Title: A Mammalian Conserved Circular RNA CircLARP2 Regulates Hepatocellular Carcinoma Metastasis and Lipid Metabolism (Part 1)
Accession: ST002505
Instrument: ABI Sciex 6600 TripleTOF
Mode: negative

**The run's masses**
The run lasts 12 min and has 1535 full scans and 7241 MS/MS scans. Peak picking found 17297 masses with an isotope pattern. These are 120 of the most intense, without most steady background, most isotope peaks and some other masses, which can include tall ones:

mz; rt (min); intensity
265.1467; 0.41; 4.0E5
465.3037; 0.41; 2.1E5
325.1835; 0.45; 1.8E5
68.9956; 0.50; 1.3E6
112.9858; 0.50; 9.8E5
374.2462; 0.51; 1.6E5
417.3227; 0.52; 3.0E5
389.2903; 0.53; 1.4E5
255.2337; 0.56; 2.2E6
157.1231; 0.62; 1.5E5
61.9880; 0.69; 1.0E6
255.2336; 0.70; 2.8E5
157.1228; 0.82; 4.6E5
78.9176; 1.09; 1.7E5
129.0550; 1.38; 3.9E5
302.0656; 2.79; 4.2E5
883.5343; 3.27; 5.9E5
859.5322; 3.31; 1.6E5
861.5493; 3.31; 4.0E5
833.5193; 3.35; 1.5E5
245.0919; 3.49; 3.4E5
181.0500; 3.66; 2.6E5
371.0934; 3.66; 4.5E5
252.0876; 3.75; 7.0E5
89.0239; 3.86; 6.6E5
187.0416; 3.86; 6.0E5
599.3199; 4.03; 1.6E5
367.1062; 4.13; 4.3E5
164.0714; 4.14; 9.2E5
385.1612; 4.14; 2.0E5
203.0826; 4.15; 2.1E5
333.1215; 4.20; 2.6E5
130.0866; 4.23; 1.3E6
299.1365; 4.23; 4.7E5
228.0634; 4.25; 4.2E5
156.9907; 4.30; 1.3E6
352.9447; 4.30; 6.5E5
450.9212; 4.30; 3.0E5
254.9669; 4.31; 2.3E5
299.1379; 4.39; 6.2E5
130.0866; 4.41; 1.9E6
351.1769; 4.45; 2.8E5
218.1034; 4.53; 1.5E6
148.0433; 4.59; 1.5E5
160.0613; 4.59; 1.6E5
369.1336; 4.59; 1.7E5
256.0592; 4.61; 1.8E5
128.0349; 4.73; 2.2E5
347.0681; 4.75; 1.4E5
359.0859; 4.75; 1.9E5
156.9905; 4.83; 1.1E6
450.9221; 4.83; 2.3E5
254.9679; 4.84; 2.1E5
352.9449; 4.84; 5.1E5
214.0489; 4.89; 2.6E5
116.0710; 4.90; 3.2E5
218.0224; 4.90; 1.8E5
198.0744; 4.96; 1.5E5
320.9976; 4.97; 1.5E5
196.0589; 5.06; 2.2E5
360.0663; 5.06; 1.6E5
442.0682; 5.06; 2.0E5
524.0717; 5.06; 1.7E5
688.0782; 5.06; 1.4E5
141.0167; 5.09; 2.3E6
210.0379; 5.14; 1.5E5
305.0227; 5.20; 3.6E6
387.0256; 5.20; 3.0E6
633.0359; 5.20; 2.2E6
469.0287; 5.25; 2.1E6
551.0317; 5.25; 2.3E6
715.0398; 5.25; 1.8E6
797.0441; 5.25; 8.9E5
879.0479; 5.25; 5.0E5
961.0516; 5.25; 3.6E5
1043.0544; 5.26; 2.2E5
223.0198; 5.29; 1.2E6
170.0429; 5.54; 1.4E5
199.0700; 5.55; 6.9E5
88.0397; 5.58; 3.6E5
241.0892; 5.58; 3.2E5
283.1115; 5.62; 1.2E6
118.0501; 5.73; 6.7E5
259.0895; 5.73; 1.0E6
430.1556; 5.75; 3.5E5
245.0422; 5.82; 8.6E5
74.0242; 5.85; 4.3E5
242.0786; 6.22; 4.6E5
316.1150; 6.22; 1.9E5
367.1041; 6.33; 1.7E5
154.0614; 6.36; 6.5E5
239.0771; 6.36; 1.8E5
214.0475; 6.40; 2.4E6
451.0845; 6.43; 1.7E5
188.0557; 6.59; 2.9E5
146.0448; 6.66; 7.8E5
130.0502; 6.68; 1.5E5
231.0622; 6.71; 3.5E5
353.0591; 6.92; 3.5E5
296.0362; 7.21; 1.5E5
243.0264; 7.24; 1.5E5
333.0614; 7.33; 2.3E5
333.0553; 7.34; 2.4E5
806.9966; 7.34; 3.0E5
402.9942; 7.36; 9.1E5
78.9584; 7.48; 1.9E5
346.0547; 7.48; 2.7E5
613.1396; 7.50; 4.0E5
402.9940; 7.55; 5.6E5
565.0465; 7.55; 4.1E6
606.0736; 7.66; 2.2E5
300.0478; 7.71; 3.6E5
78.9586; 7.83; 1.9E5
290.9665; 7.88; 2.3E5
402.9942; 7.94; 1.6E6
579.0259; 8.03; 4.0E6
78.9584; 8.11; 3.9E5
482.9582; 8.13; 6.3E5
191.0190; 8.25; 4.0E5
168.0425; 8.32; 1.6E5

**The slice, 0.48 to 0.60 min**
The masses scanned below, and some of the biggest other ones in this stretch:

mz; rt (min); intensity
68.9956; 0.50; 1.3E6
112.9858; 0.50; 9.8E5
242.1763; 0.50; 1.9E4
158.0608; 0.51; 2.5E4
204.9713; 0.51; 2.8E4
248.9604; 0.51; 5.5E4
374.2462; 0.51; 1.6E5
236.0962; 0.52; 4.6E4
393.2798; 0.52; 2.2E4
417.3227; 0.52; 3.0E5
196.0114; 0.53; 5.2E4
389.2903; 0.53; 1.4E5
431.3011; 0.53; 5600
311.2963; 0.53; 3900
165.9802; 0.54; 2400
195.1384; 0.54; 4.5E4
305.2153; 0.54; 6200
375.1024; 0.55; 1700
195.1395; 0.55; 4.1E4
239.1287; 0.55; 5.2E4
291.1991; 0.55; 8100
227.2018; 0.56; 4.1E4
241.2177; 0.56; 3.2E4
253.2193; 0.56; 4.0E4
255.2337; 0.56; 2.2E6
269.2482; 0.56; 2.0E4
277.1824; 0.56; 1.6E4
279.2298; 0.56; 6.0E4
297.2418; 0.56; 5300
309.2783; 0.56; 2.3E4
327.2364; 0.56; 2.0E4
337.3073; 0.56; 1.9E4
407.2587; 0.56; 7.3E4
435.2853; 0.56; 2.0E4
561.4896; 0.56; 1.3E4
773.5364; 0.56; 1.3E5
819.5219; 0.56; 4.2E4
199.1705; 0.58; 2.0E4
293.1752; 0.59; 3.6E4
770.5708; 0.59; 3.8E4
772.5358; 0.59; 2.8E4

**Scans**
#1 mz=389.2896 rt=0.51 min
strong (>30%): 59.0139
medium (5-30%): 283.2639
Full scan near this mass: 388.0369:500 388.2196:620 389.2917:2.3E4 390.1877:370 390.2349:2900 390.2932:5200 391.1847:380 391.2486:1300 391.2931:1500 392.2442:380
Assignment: Ion formula probably C21H41O6-.
Peaks: 59.0139: C2H3O2-; 283.2639: C18H35O2- loss of C3H6O4

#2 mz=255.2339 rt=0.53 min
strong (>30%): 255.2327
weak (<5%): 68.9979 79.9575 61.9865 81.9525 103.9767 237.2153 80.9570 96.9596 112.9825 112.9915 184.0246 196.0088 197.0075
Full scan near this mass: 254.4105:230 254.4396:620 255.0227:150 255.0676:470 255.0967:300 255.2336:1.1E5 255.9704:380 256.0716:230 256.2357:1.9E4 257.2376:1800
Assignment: Ion formula C16H31O2-; adduct and structure open. A better scan would help confirm this.

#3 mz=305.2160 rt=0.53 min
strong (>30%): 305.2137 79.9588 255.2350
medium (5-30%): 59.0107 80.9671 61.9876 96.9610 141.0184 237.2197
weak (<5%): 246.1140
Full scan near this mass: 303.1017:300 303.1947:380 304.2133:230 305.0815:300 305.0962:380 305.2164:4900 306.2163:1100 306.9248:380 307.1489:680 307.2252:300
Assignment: Ion formula probably C16H33O3S-.

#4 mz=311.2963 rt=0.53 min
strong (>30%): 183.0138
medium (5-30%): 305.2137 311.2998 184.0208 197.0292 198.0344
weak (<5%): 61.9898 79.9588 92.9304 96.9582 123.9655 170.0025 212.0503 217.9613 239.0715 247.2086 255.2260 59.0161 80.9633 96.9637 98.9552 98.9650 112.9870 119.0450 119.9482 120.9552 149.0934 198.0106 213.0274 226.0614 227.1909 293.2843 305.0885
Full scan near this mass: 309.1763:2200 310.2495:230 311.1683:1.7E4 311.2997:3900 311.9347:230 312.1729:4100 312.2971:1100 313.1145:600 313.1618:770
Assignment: Ion formula probably C20H39O2-.

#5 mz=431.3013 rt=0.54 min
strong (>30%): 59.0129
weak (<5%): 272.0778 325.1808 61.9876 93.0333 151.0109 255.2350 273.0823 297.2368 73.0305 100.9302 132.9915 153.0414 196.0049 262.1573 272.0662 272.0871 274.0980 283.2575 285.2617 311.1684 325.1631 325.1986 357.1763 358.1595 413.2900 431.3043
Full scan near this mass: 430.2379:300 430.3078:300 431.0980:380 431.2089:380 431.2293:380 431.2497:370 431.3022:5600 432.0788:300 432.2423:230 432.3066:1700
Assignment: Low-mass fragments fit 59.0129 C2H3O2-. Candidate ion formulas, none certain: C24H39N4O3- 0.20.

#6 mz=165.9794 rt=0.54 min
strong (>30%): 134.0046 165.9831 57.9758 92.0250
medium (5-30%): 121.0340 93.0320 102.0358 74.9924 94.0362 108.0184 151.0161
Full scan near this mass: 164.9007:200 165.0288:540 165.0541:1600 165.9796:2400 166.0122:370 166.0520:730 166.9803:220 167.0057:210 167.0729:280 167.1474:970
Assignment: Ion formula C7H4NS2-; adduct and structure open. A better scan would help confirm this. Some main peaks are unassigned, so the spectrum may be mixed.

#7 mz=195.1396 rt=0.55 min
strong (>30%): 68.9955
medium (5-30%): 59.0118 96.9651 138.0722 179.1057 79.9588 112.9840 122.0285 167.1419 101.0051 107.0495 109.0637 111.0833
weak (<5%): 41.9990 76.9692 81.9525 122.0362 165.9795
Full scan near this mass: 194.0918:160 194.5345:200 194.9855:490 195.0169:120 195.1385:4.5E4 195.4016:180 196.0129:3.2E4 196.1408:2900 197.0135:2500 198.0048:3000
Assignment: Ion C12H19O2-, likely [M-H]- of C12H20O2; structure open. Some main peaks are unassigned, so the spectrum may be mixed.

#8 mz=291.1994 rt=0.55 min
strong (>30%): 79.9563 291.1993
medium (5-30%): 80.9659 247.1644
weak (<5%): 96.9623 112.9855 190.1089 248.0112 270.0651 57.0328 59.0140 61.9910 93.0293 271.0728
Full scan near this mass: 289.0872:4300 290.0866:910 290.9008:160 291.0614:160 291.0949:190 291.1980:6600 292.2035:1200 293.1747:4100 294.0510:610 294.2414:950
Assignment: Ion formula probably C15H31O3S-. Another ion of the same compound would help confirm this.
Peaks: 80.9659: HO3S-; 291.1993: precursor

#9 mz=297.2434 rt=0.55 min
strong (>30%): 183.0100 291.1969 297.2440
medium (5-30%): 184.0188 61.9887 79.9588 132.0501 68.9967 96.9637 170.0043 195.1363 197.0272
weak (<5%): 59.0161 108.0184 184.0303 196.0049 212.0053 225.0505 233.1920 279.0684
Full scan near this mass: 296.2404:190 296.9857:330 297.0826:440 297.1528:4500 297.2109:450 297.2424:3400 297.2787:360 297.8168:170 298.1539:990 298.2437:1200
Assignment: Ion formula C18H33O3-; adduct and structure open. Some main peaks are unassigned, so the spectrum may be mixed. The spectrum may be mixed.

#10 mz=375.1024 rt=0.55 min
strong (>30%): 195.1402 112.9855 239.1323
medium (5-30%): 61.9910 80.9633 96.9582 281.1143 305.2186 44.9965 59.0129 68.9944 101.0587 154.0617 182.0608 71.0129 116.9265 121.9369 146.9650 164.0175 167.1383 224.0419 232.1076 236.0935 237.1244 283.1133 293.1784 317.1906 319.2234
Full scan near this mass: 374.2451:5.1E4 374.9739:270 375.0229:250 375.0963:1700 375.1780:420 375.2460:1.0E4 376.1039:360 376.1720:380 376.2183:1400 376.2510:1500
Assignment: Low-mass fragments fit 71.0129 C3H3O2-, 59.0129 C2H3O2-.

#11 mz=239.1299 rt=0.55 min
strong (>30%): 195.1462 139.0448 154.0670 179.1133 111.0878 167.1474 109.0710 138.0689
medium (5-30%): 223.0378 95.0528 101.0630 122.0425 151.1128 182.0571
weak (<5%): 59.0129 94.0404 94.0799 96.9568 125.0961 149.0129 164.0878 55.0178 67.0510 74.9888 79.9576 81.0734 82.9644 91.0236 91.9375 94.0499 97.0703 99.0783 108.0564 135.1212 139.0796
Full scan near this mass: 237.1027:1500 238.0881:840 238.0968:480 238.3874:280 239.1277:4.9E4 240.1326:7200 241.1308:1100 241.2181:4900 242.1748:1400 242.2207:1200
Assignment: Ion formula C13H19O4-; adduct and structure open. A better scan would help confirm this. Some main peaks are unassigned, so the spectrum may be mixed.

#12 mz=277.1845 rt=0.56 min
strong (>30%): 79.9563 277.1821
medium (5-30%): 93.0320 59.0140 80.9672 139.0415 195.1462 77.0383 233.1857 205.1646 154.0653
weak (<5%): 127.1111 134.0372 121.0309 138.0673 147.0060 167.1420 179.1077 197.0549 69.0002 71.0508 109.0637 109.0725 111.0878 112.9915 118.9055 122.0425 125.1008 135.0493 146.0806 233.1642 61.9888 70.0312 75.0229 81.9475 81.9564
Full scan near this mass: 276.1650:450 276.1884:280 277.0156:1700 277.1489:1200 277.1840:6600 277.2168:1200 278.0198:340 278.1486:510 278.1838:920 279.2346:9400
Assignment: Ion formula probably C14H29O3S-. The call may need more than this one scan.
Candidates for C14H30O3S [M-H]-, with the chance of each: 0.17 tetradecane-1-sulfonic acid, CCCCCCCCCCCCCCS(=O)(=O)O; 0.83 other
Peaks: 59.0140: C2H3O2-; 77.0383: C6H5-; 277.1821: precursor

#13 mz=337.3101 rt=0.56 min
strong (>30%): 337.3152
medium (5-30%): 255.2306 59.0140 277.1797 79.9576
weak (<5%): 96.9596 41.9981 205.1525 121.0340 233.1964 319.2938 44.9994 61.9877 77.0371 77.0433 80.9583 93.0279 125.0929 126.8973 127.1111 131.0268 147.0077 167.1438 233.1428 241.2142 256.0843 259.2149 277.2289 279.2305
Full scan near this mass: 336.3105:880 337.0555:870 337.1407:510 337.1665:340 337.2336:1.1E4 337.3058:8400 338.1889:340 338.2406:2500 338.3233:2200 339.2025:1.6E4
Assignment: Low-mass fragments fit 59.0140 C2H3O2-. Candidate ion formulas, none certain: C22H41O2- 0.33.

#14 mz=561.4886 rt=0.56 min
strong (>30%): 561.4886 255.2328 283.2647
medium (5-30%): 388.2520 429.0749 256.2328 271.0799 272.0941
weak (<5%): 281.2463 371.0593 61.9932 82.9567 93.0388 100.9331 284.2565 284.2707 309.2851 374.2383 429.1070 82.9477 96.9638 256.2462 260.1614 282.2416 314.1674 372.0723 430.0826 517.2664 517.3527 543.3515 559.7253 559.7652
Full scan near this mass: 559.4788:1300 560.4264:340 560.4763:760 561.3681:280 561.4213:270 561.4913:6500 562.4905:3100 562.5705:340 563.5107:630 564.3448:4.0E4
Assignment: Ion C36H65O4-, likely [M-H]- of C36H66O4; structure open.
Peaks: 255.2328: C16H31O2-; 281.2463: C18H33O2-; 283.2647: C18H35O2-; 561.4886: precursor

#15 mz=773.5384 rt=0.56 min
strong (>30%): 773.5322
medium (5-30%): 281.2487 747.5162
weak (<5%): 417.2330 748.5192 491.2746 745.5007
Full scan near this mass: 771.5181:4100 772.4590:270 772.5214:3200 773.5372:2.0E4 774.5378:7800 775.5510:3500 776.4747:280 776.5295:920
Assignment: Ion C42H78O10P-, likely [M-H]- of C42H79O10P; structure open. Class: Glycerophospholipids.
Peaks: 281.2487: C18H33O2-; 491.2746: C24H44O8P-; 745.5007: C40H74O10P- loss of C2H4; 747.5162: C40H76O10P- loss of C2H2; 773.5322: precursor

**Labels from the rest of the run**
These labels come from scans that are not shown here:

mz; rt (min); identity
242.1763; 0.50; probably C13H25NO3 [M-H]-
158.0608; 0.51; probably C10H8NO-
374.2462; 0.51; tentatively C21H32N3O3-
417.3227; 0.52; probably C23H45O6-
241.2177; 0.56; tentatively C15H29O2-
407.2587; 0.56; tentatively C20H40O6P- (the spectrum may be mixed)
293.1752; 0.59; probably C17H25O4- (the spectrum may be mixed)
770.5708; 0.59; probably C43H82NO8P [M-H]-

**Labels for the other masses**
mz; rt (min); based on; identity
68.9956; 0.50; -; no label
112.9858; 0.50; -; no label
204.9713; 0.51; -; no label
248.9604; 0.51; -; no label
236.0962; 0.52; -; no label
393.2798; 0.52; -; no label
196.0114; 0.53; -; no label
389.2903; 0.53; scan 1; tentatively C21H41O6-
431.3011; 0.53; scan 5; no label
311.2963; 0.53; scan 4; tentatively C20H39O2-
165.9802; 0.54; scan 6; probably C7H4NS2- (the spectrum may be mixed)
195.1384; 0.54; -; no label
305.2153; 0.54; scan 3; tentatively C16H33O3S-
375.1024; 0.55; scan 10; no label
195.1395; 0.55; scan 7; probably C12H20O2 [M-H]- (the spectrum may be mixed)
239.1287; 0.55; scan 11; probably C13H19O4- (the spectrum may be mixed)
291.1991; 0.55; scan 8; tentatively C15H31O3S-
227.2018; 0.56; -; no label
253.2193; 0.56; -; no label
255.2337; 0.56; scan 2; probably C16H31O2-
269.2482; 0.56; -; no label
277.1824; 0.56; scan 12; tentatively C14H29O3S-
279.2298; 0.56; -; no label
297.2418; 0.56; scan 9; probably C18H33O3- (the spectrum may be mixed)
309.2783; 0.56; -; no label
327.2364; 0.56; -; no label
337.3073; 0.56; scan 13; no label
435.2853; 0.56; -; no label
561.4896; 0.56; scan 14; probably C36H66O4 [M-H]-
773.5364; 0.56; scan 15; probably C42H79O10P [M-H]-
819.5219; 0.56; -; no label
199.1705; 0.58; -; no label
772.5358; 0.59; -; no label